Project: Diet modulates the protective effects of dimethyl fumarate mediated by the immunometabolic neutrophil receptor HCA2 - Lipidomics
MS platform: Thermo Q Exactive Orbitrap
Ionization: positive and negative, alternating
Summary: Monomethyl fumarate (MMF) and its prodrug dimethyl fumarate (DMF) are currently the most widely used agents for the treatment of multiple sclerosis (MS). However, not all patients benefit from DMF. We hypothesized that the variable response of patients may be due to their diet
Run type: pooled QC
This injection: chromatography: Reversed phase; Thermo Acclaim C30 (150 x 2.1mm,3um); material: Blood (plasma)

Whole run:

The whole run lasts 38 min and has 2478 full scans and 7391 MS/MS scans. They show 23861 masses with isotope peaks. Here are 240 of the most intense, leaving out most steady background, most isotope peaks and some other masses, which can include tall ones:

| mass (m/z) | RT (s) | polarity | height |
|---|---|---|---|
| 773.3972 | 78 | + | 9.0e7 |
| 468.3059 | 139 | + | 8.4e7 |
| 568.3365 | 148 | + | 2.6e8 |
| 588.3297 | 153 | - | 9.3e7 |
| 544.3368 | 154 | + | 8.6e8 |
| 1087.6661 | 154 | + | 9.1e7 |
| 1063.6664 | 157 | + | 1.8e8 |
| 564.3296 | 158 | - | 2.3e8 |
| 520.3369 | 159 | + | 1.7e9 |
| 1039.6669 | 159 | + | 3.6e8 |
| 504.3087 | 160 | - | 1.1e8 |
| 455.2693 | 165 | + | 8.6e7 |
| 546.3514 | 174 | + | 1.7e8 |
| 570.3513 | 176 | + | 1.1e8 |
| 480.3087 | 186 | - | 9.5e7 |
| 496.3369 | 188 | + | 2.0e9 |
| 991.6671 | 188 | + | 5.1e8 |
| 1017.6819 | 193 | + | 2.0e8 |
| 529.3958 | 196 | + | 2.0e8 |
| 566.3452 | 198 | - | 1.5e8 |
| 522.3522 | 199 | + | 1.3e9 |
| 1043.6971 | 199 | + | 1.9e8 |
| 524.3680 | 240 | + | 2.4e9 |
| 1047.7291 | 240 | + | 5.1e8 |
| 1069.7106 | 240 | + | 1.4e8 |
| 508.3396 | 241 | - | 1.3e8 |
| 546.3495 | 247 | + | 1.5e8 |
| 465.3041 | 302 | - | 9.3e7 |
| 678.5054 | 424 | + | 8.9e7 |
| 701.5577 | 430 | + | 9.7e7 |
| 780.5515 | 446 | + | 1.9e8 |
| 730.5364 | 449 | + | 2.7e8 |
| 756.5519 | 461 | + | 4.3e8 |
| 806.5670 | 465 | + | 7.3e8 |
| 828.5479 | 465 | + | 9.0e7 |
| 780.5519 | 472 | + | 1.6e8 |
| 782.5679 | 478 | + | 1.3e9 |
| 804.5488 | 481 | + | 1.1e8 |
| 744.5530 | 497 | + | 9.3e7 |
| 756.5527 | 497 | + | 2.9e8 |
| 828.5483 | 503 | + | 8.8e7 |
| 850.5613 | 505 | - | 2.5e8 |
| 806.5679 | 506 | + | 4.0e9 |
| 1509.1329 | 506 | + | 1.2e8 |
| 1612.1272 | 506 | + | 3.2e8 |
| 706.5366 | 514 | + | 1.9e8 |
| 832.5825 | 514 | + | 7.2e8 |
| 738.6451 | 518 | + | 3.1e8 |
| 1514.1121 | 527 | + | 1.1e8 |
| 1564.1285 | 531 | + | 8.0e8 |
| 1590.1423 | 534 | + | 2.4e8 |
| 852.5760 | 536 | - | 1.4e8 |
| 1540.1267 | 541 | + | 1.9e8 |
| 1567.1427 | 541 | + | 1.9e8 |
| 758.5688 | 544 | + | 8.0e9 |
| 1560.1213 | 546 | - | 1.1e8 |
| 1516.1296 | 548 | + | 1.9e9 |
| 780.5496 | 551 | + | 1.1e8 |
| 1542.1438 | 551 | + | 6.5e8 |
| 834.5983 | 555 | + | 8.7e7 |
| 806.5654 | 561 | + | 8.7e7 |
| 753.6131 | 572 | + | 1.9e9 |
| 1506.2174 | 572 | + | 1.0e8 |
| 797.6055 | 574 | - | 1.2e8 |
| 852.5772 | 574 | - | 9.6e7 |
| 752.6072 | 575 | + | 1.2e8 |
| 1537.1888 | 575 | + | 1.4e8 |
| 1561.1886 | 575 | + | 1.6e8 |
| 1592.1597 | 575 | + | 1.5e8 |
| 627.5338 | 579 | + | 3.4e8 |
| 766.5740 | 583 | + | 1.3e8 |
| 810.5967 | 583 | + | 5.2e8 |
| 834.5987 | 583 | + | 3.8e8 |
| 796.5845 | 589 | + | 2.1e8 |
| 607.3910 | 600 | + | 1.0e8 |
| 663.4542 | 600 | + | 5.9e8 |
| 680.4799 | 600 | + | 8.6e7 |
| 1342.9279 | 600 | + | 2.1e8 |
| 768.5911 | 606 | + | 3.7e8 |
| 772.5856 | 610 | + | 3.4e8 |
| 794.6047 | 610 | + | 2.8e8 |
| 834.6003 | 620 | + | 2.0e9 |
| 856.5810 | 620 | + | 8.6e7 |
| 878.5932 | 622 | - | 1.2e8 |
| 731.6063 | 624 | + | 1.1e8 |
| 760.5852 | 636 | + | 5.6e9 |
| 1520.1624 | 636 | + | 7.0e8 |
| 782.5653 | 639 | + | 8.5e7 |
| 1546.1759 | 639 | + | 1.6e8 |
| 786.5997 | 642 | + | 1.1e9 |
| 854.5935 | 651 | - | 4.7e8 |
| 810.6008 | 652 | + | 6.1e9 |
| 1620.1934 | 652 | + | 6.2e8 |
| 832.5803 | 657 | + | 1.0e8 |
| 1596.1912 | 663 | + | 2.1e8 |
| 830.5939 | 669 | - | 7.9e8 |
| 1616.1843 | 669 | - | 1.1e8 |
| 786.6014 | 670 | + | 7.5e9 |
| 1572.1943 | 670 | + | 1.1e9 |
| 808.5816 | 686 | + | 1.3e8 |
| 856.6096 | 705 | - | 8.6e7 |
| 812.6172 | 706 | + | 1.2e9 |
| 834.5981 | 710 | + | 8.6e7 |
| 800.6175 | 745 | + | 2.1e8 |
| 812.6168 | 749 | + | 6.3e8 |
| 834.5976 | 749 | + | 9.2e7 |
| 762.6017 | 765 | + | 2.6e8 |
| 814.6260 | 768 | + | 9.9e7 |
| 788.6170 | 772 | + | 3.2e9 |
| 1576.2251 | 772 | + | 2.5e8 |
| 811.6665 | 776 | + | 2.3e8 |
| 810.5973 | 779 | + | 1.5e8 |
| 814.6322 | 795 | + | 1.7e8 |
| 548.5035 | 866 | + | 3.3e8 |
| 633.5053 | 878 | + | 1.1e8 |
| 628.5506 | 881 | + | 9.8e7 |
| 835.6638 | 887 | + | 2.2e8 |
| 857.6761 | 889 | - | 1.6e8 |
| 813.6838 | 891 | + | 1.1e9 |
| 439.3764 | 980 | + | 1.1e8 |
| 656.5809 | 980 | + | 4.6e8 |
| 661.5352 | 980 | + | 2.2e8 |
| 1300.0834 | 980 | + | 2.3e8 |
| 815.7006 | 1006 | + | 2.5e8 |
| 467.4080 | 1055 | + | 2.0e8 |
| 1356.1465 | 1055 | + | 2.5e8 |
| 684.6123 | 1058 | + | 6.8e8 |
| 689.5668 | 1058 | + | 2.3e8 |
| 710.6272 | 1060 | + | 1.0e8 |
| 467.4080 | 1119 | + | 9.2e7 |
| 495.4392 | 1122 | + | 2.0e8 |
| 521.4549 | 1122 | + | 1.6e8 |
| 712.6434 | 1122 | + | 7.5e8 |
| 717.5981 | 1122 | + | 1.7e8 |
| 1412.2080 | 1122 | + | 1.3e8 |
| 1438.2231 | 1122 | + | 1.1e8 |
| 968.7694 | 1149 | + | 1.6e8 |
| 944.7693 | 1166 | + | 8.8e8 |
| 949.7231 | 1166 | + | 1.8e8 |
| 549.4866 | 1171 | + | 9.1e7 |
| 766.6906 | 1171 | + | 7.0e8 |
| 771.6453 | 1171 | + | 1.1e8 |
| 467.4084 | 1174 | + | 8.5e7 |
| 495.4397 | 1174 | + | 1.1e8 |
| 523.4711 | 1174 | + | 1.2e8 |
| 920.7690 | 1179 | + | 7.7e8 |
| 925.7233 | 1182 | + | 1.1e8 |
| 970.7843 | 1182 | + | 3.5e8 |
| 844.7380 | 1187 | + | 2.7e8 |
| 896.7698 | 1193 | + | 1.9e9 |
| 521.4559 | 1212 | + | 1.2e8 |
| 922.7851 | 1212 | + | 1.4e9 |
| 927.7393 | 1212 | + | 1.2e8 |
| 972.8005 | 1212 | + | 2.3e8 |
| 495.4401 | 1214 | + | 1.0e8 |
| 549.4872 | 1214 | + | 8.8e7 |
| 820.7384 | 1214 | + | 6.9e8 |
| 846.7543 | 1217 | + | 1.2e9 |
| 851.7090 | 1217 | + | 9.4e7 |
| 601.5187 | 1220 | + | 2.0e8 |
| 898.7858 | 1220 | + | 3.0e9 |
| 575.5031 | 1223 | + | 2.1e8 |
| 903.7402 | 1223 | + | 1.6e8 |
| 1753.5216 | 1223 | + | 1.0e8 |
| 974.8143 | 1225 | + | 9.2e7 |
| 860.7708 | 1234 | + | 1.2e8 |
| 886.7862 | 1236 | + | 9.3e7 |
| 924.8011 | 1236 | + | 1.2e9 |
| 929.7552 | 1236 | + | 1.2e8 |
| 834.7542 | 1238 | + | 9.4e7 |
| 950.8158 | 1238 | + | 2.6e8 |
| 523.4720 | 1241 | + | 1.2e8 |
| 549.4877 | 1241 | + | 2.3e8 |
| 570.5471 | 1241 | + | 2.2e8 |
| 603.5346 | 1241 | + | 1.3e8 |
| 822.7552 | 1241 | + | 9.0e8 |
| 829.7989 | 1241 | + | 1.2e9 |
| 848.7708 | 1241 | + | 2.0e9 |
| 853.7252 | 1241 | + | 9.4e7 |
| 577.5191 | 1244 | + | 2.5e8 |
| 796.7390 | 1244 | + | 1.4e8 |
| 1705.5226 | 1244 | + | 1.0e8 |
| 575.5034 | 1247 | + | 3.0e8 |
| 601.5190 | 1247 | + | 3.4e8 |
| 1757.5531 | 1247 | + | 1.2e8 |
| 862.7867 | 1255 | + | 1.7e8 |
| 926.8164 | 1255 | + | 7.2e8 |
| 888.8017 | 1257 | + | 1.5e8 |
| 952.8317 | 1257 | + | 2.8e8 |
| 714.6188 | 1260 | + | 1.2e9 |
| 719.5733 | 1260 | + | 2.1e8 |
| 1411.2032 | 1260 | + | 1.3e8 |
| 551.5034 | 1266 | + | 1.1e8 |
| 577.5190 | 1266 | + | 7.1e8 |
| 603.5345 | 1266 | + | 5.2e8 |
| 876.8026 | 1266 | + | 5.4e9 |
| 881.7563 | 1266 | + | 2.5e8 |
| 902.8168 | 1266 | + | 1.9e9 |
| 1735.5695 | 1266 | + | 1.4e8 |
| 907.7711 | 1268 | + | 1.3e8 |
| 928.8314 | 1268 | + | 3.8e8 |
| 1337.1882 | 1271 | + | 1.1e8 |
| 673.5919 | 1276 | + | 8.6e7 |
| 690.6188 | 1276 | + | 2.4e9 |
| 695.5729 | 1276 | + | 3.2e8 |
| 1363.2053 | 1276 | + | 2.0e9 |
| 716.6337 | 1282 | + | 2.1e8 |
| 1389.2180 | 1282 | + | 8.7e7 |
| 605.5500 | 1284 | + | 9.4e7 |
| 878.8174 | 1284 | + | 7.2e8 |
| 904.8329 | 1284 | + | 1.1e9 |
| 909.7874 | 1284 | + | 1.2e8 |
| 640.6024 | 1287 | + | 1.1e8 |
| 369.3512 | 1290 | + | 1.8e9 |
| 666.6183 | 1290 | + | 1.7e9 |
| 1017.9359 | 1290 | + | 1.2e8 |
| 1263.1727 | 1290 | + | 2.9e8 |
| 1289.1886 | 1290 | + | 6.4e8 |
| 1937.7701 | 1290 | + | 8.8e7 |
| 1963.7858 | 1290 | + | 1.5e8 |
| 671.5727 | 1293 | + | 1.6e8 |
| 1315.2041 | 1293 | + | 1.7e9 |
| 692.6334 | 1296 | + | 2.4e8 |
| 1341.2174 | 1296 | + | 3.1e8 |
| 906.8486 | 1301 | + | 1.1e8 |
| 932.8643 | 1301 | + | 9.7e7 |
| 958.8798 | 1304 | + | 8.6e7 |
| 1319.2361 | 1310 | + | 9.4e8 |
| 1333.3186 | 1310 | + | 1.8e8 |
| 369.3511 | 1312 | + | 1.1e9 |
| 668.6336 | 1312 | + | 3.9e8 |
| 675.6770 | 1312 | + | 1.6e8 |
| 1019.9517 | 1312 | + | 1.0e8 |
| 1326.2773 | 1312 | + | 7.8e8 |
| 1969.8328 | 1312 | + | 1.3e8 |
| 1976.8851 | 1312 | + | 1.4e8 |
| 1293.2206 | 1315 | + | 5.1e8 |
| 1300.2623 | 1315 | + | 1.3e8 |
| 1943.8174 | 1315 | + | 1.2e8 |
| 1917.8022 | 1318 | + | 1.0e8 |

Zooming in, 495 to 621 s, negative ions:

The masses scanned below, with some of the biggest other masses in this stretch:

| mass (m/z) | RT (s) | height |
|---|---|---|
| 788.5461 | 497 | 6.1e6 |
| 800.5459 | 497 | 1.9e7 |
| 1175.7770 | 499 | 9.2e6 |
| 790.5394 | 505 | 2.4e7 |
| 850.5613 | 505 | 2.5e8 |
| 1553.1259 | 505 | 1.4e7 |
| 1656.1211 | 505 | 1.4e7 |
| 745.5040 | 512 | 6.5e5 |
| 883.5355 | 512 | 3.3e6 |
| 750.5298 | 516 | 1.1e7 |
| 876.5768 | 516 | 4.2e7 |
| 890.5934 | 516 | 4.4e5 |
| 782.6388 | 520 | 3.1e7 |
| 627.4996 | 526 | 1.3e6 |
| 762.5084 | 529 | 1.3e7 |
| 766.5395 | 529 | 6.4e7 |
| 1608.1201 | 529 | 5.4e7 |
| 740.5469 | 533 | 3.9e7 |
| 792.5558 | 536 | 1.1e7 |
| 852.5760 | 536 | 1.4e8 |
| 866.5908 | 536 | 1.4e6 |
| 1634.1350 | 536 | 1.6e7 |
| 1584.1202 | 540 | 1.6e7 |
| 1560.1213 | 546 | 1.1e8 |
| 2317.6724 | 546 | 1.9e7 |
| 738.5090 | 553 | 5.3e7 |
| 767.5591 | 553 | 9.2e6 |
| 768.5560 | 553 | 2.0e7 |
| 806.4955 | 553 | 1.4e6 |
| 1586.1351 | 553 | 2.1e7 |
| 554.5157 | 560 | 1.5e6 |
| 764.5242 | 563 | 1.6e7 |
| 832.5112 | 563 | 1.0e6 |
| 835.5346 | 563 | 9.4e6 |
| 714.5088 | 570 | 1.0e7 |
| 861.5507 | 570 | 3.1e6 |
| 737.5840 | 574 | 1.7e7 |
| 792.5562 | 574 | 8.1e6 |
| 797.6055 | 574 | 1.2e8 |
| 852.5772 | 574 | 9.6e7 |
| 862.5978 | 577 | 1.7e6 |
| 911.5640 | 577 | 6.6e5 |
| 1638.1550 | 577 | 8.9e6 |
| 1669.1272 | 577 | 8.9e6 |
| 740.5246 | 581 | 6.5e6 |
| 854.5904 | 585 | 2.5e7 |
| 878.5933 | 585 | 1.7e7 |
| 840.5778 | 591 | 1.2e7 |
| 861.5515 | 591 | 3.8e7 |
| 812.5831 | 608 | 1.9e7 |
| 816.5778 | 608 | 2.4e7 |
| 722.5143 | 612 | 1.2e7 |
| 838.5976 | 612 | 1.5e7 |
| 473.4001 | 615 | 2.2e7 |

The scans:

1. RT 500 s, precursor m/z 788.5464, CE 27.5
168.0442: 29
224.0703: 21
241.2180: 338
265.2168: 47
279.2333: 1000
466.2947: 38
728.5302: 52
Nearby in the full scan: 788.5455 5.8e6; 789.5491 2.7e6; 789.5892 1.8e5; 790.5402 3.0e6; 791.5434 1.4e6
Fragments are those of a phosphatidylcholine. Mass fits PC 15:0_18:2, C41H78NO8P, as [M+HCOO]-.
Assigned peaks: 241.2180: C15H29O2- | 265.2168: C17H29O2- | 279.2333: C18H31O2-

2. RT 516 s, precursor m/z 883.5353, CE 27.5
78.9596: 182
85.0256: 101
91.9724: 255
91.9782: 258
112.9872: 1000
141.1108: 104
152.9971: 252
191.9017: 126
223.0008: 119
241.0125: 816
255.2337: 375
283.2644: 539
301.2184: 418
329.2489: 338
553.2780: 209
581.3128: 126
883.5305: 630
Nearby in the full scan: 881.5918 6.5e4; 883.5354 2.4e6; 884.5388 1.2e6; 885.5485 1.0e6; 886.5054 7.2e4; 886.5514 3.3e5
Level 3: PI 38:5 | C47H81O13P | [M-H]-. Only the total of carbons and double bonds is known.
Assigned peaks: 78.9596: O3P- | 112.9872: C4HO4- | 152.9971: C3H6O5P- | 223.0008: C6H8O7P- | 241.0125: C6H10O8P- | 255.2337: C16H31O2- | 283.2644: C18H35O2- | 301.2184: C20H29O2- | 329.2489: C22H33O2- | 553.2780: C25H46O11P- | 581.3128: C27H50O11P- | 883.5305: C47H80O13P- (precursor)

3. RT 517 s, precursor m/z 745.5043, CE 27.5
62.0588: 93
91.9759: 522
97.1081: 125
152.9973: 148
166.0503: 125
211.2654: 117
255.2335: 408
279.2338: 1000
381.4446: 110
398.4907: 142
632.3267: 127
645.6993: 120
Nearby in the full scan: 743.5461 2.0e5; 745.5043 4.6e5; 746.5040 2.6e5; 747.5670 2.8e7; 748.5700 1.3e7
Level 3: PG 16:0_18:2 | C40H75O10P | [M-H]-.
Assigned peaks: 152.9973: C3H6O5P- | 255.2335: C16H31O2- | 279.2338: C18H31O2- | 381.4446: C27H57-

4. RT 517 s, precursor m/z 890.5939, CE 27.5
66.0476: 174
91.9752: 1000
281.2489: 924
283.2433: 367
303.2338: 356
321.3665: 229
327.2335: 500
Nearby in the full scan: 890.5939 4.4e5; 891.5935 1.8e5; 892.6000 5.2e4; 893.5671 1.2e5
Composition C50H85NO10P-; not identified further. Likely class: Glycerophospholipids.
Assigned peaks: 281.2489: C18H33O2- | 283.2433: C21H31- | 303.2338: C20H31O2-

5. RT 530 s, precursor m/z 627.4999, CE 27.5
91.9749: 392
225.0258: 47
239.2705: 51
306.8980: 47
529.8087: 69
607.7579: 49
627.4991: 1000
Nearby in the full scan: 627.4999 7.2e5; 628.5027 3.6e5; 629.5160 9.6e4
Likely inorganic or metal-containing ion.

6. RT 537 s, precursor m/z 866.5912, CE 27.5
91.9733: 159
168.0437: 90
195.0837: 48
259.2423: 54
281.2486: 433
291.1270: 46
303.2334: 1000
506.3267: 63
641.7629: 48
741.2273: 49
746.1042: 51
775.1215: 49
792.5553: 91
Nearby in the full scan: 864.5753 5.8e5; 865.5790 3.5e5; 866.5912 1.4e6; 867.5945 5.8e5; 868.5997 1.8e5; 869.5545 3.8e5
PC 18:1_20:4, C46H82NO8P, [M+CH3COO]-; phosphatidylcholine by its class-specific fragments.
Assigned peaks: 168.0437: C4H11NO4P- | 195.0837: C14H11O- | 259.2423: C19H31- | 281.2486: C18H33O2- | 303.2334: C20H31O2- | 506.3267: C25H49NO7P- | 792.5553: C45H79NO8P- (C3H6O2 lost)

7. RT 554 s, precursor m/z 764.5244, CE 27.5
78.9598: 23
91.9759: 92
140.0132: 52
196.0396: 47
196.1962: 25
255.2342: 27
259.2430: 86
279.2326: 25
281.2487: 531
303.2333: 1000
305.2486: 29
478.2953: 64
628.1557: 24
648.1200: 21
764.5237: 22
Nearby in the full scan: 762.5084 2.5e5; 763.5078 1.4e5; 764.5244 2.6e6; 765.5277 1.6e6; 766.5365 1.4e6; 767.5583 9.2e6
Fragments are those of a phosphatidylethanolamine. Mass fits PE 18:1_20:4, C43H76NO8P, as [M-H]-.
Assigned peaks: 140.0132: C2H7NO4P- | 259.2430: C19H31- | 281.2487: C18H33O2- | 303.2333: C20H31O2- | 478.2953: C23H45NO7P- | 764.5237: C43H75NO8P- (precursor)

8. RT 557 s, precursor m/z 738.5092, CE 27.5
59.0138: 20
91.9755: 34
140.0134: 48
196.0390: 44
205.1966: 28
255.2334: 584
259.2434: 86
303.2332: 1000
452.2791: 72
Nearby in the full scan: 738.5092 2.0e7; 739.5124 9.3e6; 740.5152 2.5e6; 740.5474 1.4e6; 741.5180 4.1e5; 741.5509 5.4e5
phosphatidylethanolamine; PE 16:0_20:4; C41H74NO8P; [M-H]-. Double-bond positions are not determined.
Assigned peaks: 196.0390: C5H11NO5P- | 255.2334: C16H31O2- | 259.2434: C19H31- | 303.2332: C20H31O2- | 452.2791: C21H43NO7P-

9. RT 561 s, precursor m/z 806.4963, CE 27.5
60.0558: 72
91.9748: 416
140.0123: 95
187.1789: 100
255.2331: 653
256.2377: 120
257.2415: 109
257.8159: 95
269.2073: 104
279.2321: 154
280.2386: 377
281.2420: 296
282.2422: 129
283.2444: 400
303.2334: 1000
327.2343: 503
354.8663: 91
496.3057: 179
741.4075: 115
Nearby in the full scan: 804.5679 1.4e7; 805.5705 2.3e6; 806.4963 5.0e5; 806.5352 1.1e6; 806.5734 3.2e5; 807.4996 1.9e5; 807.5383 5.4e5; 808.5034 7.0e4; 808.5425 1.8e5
Comes out with scan 8, and the two masses fit one molecule, C41H74NO8P, as [M-H]- there and [M-H+HCOONa]- here. [M-H+HCOONa]- of PE 36:4, C41H74NO8P. This ion alone may not settle the call.
Assigned peaks: 255.2331: C16H31O2- | 282.2422: C15H33NNaO2- | 283.2444: C21H31-

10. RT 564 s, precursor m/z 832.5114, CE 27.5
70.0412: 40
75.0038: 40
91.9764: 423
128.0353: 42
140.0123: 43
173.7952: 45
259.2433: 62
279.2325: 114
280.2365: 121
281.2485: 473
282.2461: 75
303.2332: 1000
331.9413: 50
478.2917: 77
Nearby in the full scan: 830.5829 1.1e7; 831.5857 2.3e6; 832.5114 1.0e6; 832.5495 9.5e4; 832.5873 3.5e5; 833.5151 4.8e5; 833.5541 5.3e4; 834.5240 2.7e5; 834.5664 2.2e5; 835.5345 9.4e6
Appears at about the same time as scan 7, and together they fit one molecule, C43H76NO8P, as [M-H]- there and [M-H+HCOONa]- here. [M-H+HCOONa]- of PE 38:5, C43H76NO8P. This ion alone may not settle the call.
Assigned peaks: 128.0353: C5H6NO3- | 282.2461: C17H32NO2-

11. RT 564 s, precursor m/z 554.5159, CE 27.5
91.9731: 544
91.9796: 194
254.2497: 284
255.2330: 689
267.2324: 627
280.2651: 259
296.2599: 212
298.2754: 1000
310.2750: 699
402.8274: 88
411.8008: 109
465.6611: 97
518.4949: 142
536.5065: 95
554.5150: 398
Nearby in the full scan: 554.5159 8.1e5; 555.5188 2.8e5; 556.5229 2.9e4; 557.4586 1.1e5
Composition C34H68NO4-; not identified further.
Assigned peaks: 254.2497: C16H32NO- | 255.2330: C16H31O2- | 267.2324: C17H31O2- | 280.2651: C18H34NO- | 296.2599: C18H34NO2- | 298.2754: C18H36NO2- | 310.2750: C19H36NO2- | 518.4949: C34H64NO2- (2 H2O lost) | 536.5065: C34H66NO3- (H2O lost) | 554.5150: C34H68NO4- (precursor)

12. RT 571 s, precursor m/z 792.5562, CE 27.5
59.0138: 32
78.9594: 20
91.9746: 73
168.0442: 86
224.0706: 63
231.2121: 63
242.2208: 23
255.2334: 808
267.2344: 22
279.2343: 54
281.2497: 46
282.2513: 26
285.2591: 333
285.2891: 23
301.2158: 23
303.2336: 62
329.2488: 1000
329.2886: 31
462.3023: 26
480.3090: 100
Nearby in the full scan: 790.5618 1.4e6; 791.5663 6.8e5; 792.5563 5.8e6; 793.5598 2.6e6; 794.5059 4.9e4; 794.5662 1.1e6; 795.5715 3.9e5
C45H79NO8P-; most likely C45H80NO8P as [M-H]-. No structure assigned. Likely class: Glycerophospholipids.
Chance of each structure for C45H80NO8P [M-H]-: PE-NMe2(16:0/22:5(4Z,7Z,10Z,13Z,16Z)), CCCCCC=CCC=CCC=CCC=CCC=CCCC(=O)OC(COC(=O)CCCCCCCCCCCCCCC)COP(=O)(O)OCCN(C)C: 21% | PE-NMe2(22:5(4Z,7Z,10Z,13Z,16Z)/16:0), CCCCCC=CCC=CCC=CCC=CCC=CCCC(=O)OCC(COP(=O)(O)OCCN(C)C)OC(=O)CCCCCCCCCCCCCCC: 15% | PE-NMe2(20:4(5Z,8Z,11Z,14Z)/18:1(11Z)), CCCCCC=CCC=CCC=CCC=CCCCC(=O)OCC(COP(=O)(O)OCCN(C)C)OC(=O)CCCCCCCCCC=CCCCCCC: 6% | PE-NMe2(18:1(9Z)/20:4(8Z,11Z,14Z,17Z)), CCC=CCC=CCC=CCC=CCCCCCCC(=O)OC(COC(=O)CCCCCCCC=CCCCCCCCC)COP(=O)(O)OCCN(C)C: 4% | other: 54%
Assigned peaks: 168.0442: C4H11NO4P- | 231.2121: C17H27- | 255.2334: C16H31O2- | 279.2343: C18H31O2- | 281.2497: C18H33O2- | 285.2591: C21H33- | 303.2336: C20H31O2- | 329.2488: C22H33O2- | 480.3090: C23H47NO7P-

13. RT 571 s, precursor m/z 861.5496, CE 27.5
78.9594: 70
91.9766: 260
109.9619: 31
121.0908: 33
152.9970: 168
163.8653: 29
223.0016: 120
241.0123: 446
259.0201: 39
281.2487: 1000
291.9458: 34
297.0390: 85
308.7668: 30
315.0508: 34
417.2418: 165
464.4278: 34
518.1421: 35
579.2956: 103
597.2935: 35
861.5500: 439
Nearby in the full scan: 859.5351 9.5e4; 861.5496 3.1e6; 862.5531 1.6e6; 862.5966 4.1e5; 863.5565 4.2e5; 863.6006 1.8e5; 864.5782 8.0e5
Lipid: PI 18:1_18:1 (C45H83O13P, [M-H]-).
Assigned peaks: 78.9594: O3P- | 152.9970: C3H6O5P- | 223.0016: C6H8O7P- | 241.0123: C6H10O8P- | 281.2487: C18H33O2- | 579.2956: C27H48O11P- | 861.5500: C45H82O13P- (precursor)

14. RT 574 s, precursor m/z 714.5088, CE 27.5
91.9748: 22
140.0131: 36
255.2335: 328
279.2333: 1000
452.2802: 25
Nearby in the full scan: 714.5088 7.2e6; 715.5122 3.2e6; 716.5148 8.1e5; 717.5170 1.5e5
[M-H]- of PE 16:0_18:2, C39H74NO8P (rule-based lipid annotation).
Assigned peaks: 255.2335: C16H31O2- | 279.2333: C18H31O2-

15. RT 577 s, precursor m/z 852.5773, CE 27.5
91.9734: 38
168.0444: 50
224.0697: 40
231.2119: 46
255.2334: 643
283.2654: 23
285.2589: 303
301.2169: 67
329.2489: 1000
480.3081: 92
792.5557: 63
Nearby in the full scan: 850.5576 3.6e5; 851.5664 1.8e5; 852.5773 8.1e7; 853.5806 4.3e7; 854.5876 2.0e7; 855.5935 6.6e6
PC 16:0_22:5, C46H82NO8P, [M+HCOO]-; phosphatidylcholine by its class-specific fragments.
Assigned peaks: 168.0444: C4H11NO4P- | 231.2119: C17H27- | 255.2334: C16H31O2- | 285.2589: C21H33- | 301.2169: C20H29O2- | 329.2489: C22H33O2- | 480.3081: C23H47NO7P- | 792.5557: C45H79NO8P- (C2H4O2 lost)

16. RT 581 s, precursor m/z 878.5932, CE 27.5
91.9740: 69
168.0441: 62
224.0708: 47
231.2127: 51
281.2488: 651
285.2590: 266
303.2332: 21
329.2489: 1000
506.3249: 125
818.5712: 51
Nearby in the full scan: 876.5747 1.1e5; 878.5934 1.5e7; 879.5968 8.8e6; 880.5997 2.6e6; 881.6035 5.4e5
Lipid: PC 18:1_22:5 (C48H84NO8P, [M+HCOO]-). Double-bond positions are not determined.
Assigned peaks: 168.0441: C4H11NO4P- | 231.2127: C17H27- | 281.2488: C18H33O2- | 285.2590: C21H33- | 329.2489: C22H33O2- | 506.3249: C25H49NO7P- | 818.5712: C47H81NO8P- (C2H4O2 lost)

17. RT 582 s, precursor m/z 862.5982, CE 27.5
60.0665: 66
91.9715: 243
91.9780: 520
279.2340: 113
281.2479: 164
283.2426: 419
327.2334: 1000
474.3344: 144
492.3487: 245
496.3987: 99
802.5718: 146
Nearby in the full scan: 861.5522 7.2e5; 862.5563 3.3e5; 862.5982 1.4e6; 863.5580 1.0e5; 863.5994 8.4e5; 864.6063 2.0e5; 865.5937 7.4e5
[M+HCOO]- of PC O-40:7, C48H84NO7P.
Assigned peaks: 279.2340: C18H31O2- | 281.2479: C18H33O2- | 283.2426: C21H31- | 496.3987: C29H54NO5- | 802.5718: C47H81NO7P- (C2H4O2 lost)

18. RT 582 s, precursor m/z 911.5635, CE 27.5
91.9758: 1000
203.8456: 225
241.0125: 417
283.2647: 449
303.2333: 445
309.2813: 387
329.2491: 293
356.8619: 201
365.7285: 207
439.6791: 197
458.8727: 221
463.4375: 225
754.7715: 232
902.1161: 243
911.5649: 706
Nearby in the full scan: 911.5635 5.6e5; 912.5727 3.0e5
phosphatidylinositol; PI 40:5; C49H85O13P; [M-H]-.
Assigned peaks: 241.0125: C6H10O8P- | 283.2647: C18H35O2- | 303.2333: C20H31O2- | 309.2813: C20H37O2- | 329.2491: C22H33O2- | 911.5649: C49H84O13P- (precursor)

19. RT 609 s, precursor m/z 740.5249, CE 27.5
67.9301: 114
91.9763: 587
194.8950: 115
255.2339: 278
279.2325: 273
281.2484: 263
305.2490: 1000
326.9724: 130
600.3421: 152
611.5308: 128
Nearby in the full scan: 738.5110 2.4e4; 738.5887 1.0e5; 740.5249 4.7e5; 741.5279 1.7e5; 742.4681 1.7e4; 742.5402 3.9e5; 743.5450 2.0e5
C41H75NO8P-; most likely C41H76NO8P as [M-H]-. No structure assigned. Likely class: Glycerophospholipids.
Assigned peaks: 255.2339: C16H31O2- | 279.2325: C18H31O2- | 281.2484: C18H33O2- | 305.2490: C20H33O2-

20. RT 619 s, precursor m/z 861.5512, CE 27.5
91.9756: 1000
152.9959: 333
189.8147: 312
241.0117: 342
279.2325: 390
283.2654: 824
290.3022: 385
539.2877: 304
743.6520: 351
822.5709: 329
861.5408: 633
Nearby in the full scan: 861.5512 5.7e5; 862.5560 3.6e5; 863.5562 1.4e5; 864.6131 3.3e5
phosphatidylinositol; PI 18:0_18:2; C45H83O13P; [M-H]-.
Assigned peaks: 152.9959: C3H6O5P- | 241.0117: C6H10O8P- | 279.2325: C18H31O2- | 283.2654: C18H35O2-

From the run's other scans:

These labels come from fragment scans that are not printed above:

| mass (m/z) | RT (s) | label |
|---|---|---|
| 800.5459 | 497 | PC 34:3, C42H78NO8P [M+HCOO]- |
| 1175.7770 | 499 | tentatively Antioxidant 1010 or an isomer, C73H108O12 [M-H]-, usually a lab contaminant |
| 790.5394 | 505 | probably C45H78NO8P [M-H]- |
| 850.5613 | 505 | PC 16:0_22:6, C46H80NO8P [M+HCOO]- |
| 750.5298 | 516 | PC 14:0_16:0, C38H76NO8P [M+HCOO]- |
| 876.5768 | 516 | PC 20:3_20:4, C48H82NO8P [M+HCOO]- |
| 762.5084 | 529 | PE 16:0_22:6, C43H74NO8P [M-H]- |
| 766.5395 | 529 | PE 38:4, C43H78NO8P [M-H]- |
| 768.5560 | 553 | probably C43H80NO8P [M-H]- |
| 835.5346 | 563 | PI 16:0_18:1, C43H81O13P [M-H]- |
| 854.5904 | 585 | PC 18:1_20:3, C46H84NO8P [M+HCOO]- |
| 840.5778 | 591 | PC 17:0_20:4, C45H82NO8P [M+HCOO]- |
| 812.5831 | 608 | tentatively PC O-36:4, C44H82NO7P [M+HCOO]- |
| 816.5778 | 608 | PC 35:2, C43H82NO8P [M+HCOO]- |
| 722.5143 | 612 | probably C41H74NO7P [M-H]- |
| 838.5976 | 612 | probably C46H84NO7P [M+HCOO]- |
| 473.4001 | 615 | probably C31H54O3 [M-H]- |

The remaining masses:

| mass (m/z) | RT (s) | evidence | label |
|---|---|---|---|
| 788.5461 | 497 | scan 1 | PC 15:0_18:2, C41H78NO8P [M+HCOO]- |
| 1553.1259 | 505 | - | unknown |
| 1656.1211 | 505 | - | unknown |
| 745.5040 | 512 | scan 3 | PG 16:0_18:2 or its isomer BMP, C40H75O10P [M-H]- |
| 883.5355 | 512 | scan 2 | PI 38:5, C47H81O13P [M-H]- |
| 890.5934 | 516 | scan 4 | C50H85NO10P- |
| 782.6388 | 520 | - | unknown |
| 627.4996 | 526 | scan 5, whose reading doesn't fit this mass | unknown |
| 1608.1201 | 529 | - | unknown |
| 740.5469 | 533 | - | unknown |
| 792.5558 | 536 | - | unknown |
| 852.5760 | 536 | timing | probably [M+HCOO]- of the molecule that gives 866.5908 (PC 18:1_20:4) |
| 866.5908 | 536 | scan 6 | PC 18:1_20:4, C46H82NO8P [M+CH3COO]- |
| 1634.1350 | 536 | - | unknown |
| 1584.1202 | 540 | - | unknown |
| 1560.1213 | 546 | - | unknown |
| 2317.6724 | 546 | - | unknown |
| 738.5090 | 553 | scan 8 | PE 16:0_20:4, C41H74NO8P [M-H]- |
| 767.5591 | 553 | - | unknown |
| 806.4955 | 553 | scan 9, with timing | probably [M-H+HCOONa]- of the molecule that gives 738.5090 (PE 16:0_20:4) |
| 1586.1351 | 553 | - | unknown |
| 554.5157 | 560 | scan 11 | C34H68NO4- |
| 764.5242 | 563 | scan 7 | PE 18:1_20:4, C43H76NO8P [M-H]- |
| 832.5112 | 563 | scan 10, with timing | probably [M-H+HCOONa]- of the molecule that gives 764.5242 (PE 18:1_20:4) |
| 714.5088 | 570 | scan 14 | PE 16:0_18:2, C39H74NO8P [M-H]- |
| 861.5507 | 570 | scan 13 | PI 18:1_18:1, C45H83O13P [M-H]- |
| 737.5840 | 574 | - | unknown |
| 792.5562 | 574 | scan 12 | probably C45H80NO8P [M-H]- |
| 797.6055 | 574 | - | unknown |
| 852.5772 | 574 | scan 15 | PC 16:0_22:5, C46H82NO8P [M+HCOO]- |
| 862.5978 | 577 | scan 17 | PC O-40:7, C48H84NO7P [M+HCOO]- |
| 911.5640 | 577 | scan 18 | PI 40:5, C49H85O13P [M-H]- |
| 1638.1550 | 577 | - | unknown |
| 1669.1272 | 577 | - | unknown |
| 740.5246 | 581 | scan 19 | probably C41H76NO8P [M-H]- |
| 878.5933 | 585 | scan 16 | PC 18:1_22:5, C48H84NO8P [M+HCOO]- |
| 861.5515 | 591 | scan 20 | PI 18:0_18:2, C45H83O13P [M-H]- |

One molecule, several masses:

- At 536 s, 2 masses probably come from one molecule, PC 18:1_20:4 (C46H82NO8P): 866.5908 [M+CH3COO]- and 852.5760 [M+HCOO]-.
- At 553 s, 2 masses probably come from one molecule, PE 16:0_20:4 (C41H74NO8P): 738.5090 [M-H]- and 806.4955 [M-H+HCOONa]-.
- At 563 s, 2 masses probably come from one molecule, PE 18:1_20:4 (C43H76NO8P): 764.5242 [M-H]- and 832.5112 [M-H+HCOONa]-.